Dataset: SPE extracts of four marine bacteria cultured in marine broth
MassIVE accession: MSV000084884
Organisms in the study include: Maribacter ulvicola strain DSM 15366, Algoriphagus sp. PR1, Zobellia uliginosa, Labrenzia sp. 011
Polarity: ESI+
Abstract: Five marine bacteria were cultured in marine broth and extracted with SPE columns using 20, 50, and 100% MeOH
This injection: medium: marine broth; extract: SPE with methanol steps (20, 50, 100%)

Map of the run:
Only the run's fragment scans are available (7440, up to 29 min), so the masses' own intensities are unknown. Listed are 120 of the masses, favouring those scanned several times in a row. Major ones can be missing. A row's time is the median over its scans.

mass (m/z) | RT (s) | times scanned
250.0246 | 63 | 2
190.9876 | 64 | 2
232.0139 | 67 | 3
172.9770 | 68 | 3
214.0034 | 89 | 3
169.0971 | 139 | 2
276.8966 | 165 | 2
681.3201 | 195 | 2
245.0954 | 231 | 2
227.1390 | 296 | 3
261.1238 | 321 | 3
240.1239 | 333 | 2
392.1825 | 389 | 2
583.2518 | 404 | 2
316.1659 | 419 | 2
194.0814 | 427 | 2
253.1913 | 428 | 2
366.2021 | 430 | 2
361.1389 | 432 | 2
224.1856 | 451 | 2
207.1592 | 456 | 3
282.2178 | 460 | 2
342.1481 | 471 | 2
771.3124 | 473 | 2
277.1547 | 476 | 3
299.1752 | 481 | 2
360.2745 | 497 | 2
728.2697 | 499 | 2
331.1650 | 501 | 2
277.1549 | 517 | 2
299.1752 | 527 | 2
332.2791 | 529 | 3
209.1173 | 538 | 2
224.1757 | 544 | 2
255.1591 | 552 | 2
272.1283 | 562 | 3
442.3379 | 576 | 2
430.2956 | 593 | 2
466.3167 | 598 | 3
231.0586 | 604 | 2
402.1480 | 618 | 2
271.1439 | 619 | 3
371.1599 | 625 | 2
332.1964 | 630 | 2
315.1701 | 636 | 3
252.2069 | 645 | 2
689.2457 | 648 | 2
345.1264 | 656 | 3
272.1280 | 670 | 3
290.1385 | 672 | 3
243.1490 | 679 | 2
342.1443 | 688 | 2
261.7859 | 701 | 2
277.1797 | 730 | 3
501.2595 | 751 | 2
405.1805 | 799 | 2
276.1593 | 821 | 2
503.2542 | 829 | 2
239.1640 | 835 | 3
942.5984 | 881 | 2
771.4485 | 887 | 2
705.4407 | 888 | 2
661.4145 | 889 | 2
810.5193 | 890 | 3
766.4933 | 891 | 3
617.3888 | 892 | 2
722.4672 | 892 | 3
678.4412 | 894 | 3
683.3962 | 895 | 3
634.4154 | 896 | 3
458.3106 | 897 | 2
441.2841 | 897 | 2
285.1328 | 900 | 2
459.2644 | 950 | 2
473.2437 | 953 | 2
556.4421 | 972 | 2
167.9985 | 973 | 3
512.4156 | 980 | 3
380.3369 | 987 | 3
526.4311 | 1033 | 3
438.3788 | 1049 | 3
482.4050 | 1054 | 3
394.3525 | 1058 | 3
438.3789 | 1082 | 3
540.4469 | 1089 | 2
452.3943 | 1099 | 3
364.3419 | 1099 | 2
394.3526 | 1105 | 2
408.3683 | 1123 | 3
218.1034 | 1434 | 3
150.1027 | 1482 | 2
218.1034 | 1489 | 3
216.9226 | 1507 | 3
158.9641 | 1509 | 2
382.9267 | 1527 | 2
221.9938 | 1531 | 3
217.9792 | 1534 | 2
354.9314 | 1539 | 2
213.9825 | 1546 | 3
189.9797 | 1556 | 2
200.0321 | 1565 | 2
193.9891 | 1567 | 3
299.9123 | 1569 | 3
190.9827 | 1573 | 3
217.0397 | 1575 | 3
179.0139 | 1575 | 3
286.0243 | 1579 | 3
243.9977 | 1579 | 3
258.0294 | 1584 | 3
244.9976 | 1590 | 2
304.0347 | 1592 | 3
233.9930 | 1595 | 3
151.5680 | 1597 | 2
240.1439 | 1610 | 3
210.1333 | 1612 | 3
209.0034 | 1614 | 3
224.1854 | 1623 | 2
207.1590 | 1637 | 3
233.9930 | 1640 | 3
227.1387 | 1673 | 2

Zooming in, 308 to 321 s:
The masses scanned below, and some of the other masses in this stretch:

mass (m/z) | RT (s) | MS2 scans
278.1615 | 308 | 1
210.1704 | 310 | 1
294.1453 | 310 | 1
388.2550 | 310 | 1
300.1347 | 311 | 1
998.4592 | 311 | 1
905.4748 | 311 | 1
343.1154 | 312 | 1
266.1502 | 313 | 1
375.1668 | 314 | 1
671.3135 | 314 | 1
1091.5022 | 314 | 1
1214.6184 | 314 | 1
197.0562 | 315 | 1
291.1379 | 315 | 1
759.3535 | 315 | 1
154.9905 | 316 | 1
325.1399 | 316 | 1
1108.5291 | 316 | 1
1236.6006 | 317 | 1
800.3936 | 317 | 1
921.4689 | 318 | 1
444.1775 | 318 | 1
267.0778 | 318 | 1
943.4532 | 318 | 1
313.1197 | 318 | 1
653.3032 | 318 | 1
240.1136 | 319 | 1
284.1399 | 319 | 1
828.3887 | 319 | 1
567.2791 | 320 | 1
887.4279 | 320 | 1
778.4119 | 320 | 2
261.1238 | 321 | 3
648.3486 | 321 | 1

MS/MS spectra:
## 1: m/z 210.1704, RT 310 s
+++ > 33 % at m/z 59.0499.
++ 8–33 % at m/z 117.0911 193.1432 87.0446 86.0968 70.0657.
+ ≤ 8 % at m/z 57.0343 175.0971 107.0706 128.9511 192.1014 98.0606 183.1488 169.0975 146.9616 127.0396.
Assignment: Likely formula C9H20O4 ([M+NH4]+, ion C9H24NO4+). Class: Organooxygen compounds.
Peaks: m/z 193.1432 C9H21O4+ (NH3 lost) | m/z 117.0911 C6H13O2+ | m/z 107.0706 C4H11O3+ | m/z 87.0446 C4H7O2+ | m/z 59.0499 C3H7O+ | m/z 57.0343 C3H5O+
Possible structures for C9H20O4 [M+NH4]+ (probability): 0.14 1-[2-(2-hydroxypropoxy)propoxy]propan-2-ol, CC(O)COCC(C)OCC(C)O | 0.12 3-[3-(3-hydroxypropoxy)propoxy]propan-1-ol, OCCCOCCCOCCCO | 0.07 2-[2-(2-hydroxypropoxy)propoxy]propan-1-ol, CC(O)COC(C)COC(C)CO | 0.67 other

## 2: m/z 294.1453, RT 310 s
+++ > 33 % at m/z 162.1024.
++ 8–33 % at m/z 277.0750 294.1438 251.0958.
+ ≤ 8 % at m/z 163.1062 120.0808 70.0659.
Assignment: Ion formula probably C14H20N3O4+.
Peaks: m/z 294.1438 precursor | m/z 162.1024 C9H12N3+ | m/z 120.0808 C8H10N+
Possible structures for C14H19N3O4 [M+H]+ (probability): 0.13 CCc1cn(C2OC(CO)C(O)C2O)c2nccc(N)c12 | 0.87 other

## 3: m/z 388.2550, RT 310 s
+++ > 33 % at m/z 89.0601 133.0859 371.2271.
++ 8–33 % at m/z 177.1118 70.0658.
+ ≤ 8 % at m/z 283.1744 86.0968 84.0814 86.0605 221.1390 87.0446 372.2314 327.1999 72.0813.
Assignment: C16H34O9, seen as [M+NH4]+; assigned to Octaethylene glycol, OCCOCCOCCOCCOCCOCCOCCOCCO. Class: Organooxygen compounds.
Peaks: m/z 371.2271 C16H35O9+ (NH3 lost) | m/z 283.1744 C12H27O7+ from *OCCOCCOCCOCCOCCOCCO | m/z 177.1118 C8H17O4+ from *CCOCCOCCOCCO | m/z 133.0859 C6H13O3+ from *CCOCCOCCO | m/z 89.0601 C4H9O2+ from *CCOCCO
Possible structures for C16H34O9 [M+NH4]+ (probability): 0.91 Octaethylene glycol, OCCOCCOCCOCCOCCOCCOCCOCCO | 0.09 other

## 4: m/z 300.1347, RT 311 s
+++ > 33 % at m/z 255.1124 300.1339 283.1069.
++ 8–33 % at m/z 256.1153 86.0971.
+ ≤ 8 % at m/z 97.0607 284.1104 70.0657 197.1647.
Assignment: Likely formula C16H17N3O3 ([M+H]+, ion C16H18N3O3+).
Peaks: m/z 300.1339 precursor | m/z 283.1069 C16H15N2O3+ (NH3 lost) | m/z 255.1124 C15H15N2O2+ (CH3NO lost) | m/z 86.0971 C5H12N+

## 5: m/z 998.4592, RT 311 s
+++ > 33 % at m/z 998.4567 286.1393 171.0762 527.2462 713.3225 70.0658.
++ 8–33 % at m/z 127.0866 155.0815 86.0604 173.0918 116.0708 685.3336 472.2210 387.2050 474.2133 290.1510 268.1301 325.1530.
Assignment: Small ions: 173.0918 C7H13N2O3+, 171.0762 C7H11N2O3+, 127.0866 C6H11N2O+, 116.0708 C5H10NO2+, 86.0604 C4H8NO+, 70.0658 C4H8N+.

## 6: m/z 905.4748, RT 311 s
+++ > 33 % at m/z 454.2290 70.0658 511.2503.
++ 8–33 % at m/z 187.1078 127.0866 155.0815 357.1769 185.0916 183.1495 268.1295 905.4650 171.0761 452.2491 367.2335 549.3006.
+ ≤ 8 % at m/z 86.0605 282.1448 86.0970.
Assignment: Small ions: 171.0761 C7H11N2O3+, 86.0970 C5H12N+, 86.0605 C4H8NO+, 70.0658 C4H8N+.

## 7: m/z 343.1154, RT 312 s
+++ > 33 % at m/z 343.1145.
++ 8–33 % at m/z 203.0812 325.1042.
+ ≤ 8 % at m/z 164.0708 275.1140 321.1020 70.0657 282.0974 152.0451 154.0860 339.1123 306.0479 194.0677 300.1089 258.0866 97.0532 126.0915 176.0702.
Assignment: Neutral losses: H2O to 325.1042, HNCO to 300.1089. Ranked ion formulas (unconfirmed): C15H15N6O4+ 0.54; C14H19N2O8+ 0.11. The first would be C15H14N6O4 as [M+H]+. Under C15H15N6O4+: assigned ions: 325.1042 C15H13N6O3+, 300.1089 C14H14N5O3+, 282.0974 C14H12N5O2+, 275.1140 C13H15N4O3+, 258.0866 C13H12N3O3+, 203.0812 C11H11N2O2+, 194.0677 C7H8N5O2+, 176.0702 C10H10NO2+, 164.0708 C9H10NO2+, 152.0451 C6H6N3O2+, 70.0657 C4H8N+.

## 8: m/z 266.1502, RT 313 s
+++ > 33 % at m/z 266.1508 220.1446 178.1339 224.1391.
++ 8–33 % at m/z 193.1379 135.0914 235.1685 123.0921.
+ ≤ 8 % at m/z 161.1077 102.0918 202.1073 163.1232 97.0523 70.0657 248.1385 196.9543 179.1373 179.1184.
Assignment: Likely formula C13H19N3O3 ([M+H]+, ion C13H20N3O3+).
Peaks: m/z 266.1508 precursor | m/z 248.1385 C13H18N3O2+ (H2O lost) | m/z 224.1391 C11H18N3O2+ (C2H2O lost) | m/z 220.1446 C12H18N3O+ (CH2O2 lost) | m/z 178.1339 C10H16N3+ (C3H4O3 lost) | m/z 163.1232 C10H15N2+ | m/z 161.1077 C10H13N2+ | m/z 135.0914 C8H11N2+ | m/z 123.0921 C7H11N2+ | m/z 102.0918 C5H12NO+ | m/z 70.0657 C4H8N+

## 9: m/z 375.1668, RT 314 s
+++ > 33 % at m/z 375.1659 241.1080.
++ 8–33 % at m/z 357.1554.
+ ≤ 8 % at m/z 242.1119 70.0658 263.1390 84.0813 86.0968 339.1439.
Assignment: Likely formula C18H22N4O5 ([M+H]+, ion C18H23N4O5+).
Peaks: m/z 375.1659 precursor | m/z 357.1554 C18H21N4O4+ (H2O lost) | m/z 70.0658 C4H8N+
Possible structures for C18H22N4O5 [M+H]+ (probability): 0.12 C=c1nc2c(c(=O)[nH]1)=Nc1cc(C)c(C)cc1N2CC(O)C(O)C(O)CO | 0.88 other

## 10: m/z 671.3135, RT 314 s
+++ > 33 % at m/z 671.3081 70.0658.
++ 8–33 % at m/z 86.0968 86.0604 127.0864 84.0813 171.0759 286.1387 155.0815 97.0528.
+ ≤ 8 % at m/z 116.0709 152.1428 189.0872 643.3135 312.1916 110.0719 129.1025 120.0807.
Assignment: Small ions: 171.0759 C7H11N2O3+, 152.1428 C10H18N+, 129.1025 C6H13N2O+, 116.0709 C5H10NO2+, 86.0968 C5H12N+, 86.0604 C4H8NO+, 84.0813 C5H10N+, 70.0658 C4H8N+.

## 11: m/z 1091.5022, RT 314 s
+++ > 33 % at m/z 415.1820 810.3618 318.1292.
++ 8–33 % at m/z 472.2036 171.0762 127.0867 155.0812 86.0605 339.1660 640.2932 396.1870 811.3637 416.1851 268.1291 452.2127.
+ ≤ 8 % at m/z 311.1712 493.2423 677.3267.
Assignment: Small ions: 171.0762 C7H11N2O3+, 127.0867 C6H11N2O+, 86.0605 C4H8NO+.

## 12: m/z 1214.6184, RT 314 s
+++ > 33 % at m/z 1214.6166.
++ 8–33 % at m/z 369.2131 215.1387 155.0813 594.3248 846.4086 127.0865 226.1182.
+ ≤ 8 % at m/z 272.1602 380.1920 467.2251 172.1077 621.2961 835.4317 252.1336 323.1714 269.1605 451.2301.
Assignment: Small ions: 172.1077 C7H14N3O2+.

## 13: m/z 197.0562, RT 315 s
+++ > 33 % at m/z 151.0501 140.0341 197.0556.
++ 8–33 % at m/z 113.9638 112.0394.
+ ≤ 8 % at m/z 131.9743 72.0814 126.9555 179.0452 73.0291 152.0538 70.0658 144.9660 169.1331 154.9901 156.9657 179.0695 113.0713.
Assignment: Likely formula C8H8N2O4 ([M+H]+, ion C8H9N2O4+).
Peaks: m/z 197.0556 precursor | m/z 179.0452 C8H7N2O3+ (H2O lost) | m/z 151.0501 C7H7N2O2+ (CH2O2 lost) | m/z 140.0341 C6H6NO3+ (C2H3NO lost) | m/z 112.0394 C5H6NO2+ (C3H3NO2 lost) | m/z 73.0291 C3H5O2+
Possible structures for C8H8N2O4 [M+H]+ (probability): 0.29 6-(methoxycarbamoyl)pyridine-2-carboxylic acid, CONC(=O)c1cccc(C(=O)O)n1 | 0.71 other

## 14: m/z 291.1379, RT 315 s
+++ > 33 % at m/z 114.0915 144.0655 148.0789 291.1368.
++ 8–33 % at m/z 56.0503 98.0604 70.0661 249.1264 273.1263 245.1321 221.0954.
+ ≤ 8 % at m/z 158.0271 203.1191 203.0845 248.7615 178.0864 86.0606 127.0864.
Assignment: Likely formula C12H22N2O4S ([M+H]+, ion C12H23N2O4S+).
Peaks: m/z 291.1368 precursor | m/z 273.1263 C12H21N2O3S+ (H2O lost) | m/z 249.1264 C10H21N2O3S+ (C2H2O lost) | m/z 245.1321 C11H21N2O2S+ (CH2O2 lost) | m/z 221.0954 C8H17N2O3S+ (C4H6O lost) | m/z 148.0789 C6H14NOS+ | m/z 144.0655 C6H10NO3+ | m/z 114.0915 C6H12NO+ | m/z 98.0604 C5H8NO+ | m/z 70.0661 C4H8N+ | m/z 56.0503 C3H6N+

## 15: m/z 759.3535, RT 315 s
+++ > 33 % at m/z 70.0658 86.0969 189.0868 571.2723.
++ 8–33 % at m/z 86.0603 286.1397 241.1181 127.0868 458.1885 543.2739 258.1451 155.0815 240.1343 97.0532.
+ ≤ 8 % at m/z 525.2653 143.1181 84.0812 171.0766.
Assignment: Small ions: 143.1181 C7H15N2O+, 127.0868 C6H11N2O+, 86.0969 C5H12N+, 86.0603 C4H8NO+, 84.0812 C5H10N+, 70.0658 C4H8N+.

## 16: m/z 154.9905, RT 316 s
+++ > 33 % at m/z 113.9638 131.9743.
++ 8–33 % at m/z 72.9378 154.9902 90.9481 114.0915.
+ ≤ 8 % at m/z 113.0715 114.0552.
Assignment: Reads as inorganic or metal-containing ion.

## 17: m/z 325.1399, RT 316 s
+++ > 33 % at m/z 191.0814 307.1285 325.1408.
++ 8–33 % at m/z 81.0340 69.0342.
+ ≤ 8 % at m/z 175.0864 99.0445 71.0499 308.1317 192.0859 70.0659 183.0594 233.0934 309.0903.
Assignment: [M+H]+ of C15H20N2O6, probably Quinoxalinedione + 2Methyl +, Cc1cc2[nH]c(=O)c(=O)n(CC(O)C(O)C(O)CO)c2cc1C.
Peaks: m/z 325.1408 precursor | m/z 307.1285 C15H19N2O5+ (H2O lost) | m/z 191.0814 C10H11N2O2+ from *n1c(=O)c(=O)[nH]c2cc(C)c(C)cc21 | m/z 175.0864 C10H11N2O+ | m/z 99.0445 C5H7O2+ | m/z 81.0340 C5H5O+ | m/z 71.0499 C4H7O+ | m/z 69.0342 C4H5O+
Possible structures for C15H20N2O6 [M+H]+ (probability): 0.84 Quinoxalinedione + 2Methyl +, Cc1cc2[nH]c(=O)c(=O)n(CC(O)C(O)C(O)CO)c2cc1C | 0.16 other

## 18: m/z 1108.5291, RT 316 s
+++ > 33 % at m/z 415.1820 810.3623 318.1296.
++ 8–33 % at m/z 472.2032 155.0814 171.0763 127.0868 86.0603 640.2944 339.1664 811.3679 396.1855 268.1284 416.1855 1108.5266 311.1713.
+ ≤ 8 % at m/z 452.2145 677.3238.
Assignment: Small ions: 171.0763 C7H11N2O3+, 127.0868 C6H11N2O+, 86.0603 C4H8NO+.

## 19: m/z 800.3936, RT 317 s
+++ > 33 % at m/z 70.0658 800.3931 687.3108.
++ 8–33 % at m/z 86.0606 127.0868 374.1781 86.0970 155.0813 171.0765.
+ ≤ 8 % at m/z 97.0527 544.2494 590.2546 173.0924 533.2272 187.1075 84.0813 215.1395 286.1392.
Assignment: Small ions: 127.0868 C6H11N2O+, 86.0970 C5H12N+, 86.0606 C4H8NO+, 84.0813 C5H10N+, 70.0658 C4H8N+.

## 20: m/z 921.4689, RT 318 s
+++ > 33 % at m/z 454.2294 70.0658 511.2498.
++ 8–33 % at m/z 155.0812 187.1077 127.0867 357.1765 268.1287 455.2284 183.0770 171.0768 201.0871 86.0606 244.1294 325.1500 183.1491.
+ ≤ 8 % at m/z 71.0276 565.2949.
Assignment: Small ions: 127.0867 C6H11N2O+, 86.0606 C4H8NO+, 70.0658 C4H8N+.

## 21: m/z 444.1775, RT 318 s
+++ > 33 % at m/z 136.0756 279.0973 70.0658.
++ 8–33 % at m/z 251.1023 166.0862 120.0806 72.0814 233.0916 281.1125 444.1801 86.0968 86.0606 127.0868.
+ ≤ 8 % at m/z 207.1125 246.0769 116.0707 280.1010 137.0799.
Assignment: Likely Tyr-Asp-Phe, NC(Cc1ccc(O)cc1)C(=O)NC(CC(=O)O)C(=O)NC(Cc1ccccc1)C(=O)O or a close isomer (C22H25N3O7, [M+H]+).
Peaks: m/z 444.1801 precursor | m/z 281.1125 C13H17N2O5+ | m/z 279.0973 C13H15N2O5+ | m/z 251.1023 C12H15N2O4+ | m/z 233.0916 C12H13N2O3+ | m/z 207.1125 C11H15N2O2+ | m/z 166.0862 C9H12NO2+ | m/z 136.0756 C8H10NO+ | m/z 127.0868 C6H11N2O+ | m/z 120.0806 C8H10N+ | m/z 86.0968 C5H12N+ | m/z 86.0606 C4H8NO+ | m/z 72.0814 C4H10N+ | m/z 70.0658 C4H8N+

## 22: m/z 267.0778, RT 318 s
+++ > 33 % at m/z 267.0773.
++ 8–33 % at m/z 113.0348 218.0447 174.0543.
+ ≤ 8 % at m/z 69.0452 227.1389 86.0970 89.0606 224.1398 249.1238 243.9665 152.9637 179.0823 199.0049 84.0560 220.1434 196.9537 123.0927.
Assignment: Small ions: 86.0970 C5H12N+, 69.0452 C3H5N2+.

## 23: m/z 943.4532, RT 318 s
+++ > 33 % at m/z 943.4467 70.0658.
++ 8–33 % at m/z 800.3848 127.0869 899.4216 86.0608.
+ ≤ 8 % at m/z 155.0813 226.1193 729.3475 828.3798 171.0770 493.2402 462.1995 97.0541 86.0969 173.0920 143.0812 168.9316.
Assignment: Small ions: 173.0920 C7H13N2O3+, 143.0812 C6H11N2O2+, 127.0869 C6H11N2O+, 86.0969 C5H12N+, 86.0608 C4H8NO+, 70.0658 C4H8N+.

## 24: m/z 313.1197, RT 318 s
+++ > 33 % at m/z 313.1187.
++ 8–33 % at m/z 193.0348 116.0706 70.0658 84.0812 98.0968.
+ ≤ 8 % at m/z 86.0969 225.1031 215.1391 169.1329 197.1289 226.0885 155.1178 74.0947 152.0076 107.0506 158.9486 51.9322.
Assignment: Elutes with scan 14, and the two masses fit one molecule, C12H22N2O4S, as [M+H]+ there and [M+Na]+ here. That would make the ion C12H22N2NaO4S+.
Peaks: m/z 313.1187 precursor | m/z 226.0885 C11H16NO2S+ | m/z 225.1031 C9H18N2NaOS+ (C3H4O3 lost) | m/z 215.1391 C10H19N2O3+ (C2H3NaOS lost) | m/z 197.1289 C10H17N2O2+ | m/z 169.1329 C9H17N2O+ | m/z 155.1178 C8H15N2O+ | m/z 116.0706 C5H10NO2+ | m/z 98.0968 C6H12N+ | m/z 86.0969 C5H12N+ | m/z 84.0812 C5H10N+ | m/z 70.0658 C4H8N+

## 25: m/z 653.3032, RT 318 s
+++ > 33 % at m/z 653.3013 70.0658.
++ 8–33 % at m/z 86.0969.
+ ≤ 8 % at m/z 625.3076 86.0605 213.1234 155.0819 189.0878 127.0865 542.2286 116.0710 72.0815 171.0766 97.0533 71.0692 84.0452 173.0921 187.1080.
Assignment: Neutral losses: CO to 625.3076. Small ions: 116.0710 C5H10NO2+, 86.0969 C5H12N+, 86.0605 C4H8NO+, 72.0815 C4H10N+, 70.0658 C4H8N+.

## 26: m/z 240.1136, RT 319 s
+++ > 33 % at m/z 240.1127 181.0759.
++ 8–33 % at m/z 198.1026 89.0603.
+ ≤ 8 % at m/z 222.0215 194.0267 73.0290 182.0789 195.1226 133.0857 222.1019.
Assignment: Neutral losses: C2H2O to 198.1026. Ranked ion formulas (unconfirmed): C14H14N3O+ 0.79. The first would be C14H13N3O as [M+H]+. Under C14H14N3O+: fragment formulas: 198.1026 C12H12N3+, 181.0759 C12H9N2+.

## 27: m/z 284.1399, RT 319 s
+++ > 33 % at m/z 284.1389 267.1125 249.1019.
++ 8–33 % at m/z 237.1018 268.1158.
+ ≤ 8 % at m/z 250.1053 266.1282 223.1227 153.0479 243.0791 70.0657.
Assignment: Likely formula C16H17N3O2 ([M+H]+, ion C16H18N3O2+).
Peaks: m/z 284.1389 precursor | m/z 267.1125 C16H15N2O2+ (NH3 lost) | m/z 266.1282 C16H16N3O+ (H2O lost) | m/z 249.1019 C16H13N2O+ (H2O + NH3 lost) | m/z 237.1018 C15H13N2O+ (CH5NO lost) | m/z 223.1227 C15H15N2+ (CH3NO2 lost)

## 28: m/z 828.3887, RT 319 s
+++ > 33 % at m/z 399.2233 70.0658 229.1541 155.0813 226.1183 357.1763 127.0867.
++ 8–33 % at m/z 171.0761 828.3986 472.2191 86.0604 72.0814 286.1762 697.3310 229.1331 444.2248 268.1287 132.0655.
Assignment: Small ions: 171.0761 C7H11N2O3+, 132.0655 C5H10NO3+, 127.0867 C6H11N2O+, 86.0604 C4H8NO+, 72.0814 C4H10N+, 70.0658 C4H8N+.

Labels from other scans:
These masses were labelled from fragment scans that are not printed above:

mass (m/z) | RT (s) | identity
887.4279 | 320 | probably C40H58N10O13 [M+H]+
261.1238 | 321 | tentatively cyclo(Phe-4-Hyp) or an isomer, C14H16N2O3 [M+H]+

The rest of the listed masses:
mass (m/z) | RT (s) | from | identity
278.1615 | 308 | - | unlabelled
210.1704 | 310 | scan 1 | probably C9H20O4 [M+NH4]+
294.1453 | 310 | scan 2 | tentatively C14H20N3O4+
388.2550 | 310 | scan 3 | Octaethylene glycol, C16H34O9 [M+NH4]+, usually a lab contaminant
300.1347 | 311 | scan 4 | probably C16H17N3O3 [M+H]+
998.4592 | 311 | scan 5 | unlabelled
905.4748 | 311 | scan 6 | unlabelled
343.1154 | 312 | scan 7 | unlabelled
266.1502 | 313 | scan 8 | probably C13H19N3O3 [M+H]+
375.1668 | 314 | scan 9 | probably C18H22N4O5 [M+H]+
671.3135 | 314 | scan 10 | unlabelled
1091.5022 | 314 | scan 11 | unlabelled
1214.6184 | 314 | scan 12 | unlabelled
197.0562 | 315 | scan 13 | probably C8H8N2O4 [M+H]+
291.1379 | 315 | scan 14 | probably C12H22N2O4S [M+H]+
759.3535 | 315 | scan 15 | unlabelled
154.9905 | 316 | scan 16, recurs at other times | probably an inorganic or metal-containing ion (perhaps background, or a peak's tail)
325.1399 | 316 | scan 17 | likely Quinoxalinedione + 2Methyl +, C15H20N2O6 [M+H]+
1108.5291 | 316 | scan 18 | unlabelled
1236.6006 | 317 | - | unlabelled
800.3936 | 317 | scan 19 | unlabelled
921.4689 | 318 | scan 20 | unlabelled
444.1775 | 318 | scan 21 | likely Tyr-Asp-Phe or an isomer, C22H25N3O7 [M+H]+
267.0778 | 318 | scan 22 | unlabelled
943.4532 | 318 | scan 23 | unlabelled
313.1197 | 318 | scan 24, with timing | probably [M+Na]+ of the molecule that gives 291.1379 (C12H22N2O4S)
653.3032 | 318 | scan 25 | unlabelled
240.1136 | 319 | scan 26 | unlabelled
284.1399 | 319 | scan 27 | probably C16H17N3O2 [M+H]+
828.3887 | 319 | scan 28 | unlabelled
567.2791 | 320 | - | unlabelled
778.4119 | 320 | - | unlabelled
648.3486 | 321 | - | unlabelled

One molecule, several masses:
- At 315 s, 2 masses probably come from one molecule, C12H22N2O4S: 291.1379 [M+H]+ and 313.1197 [M+Na]+.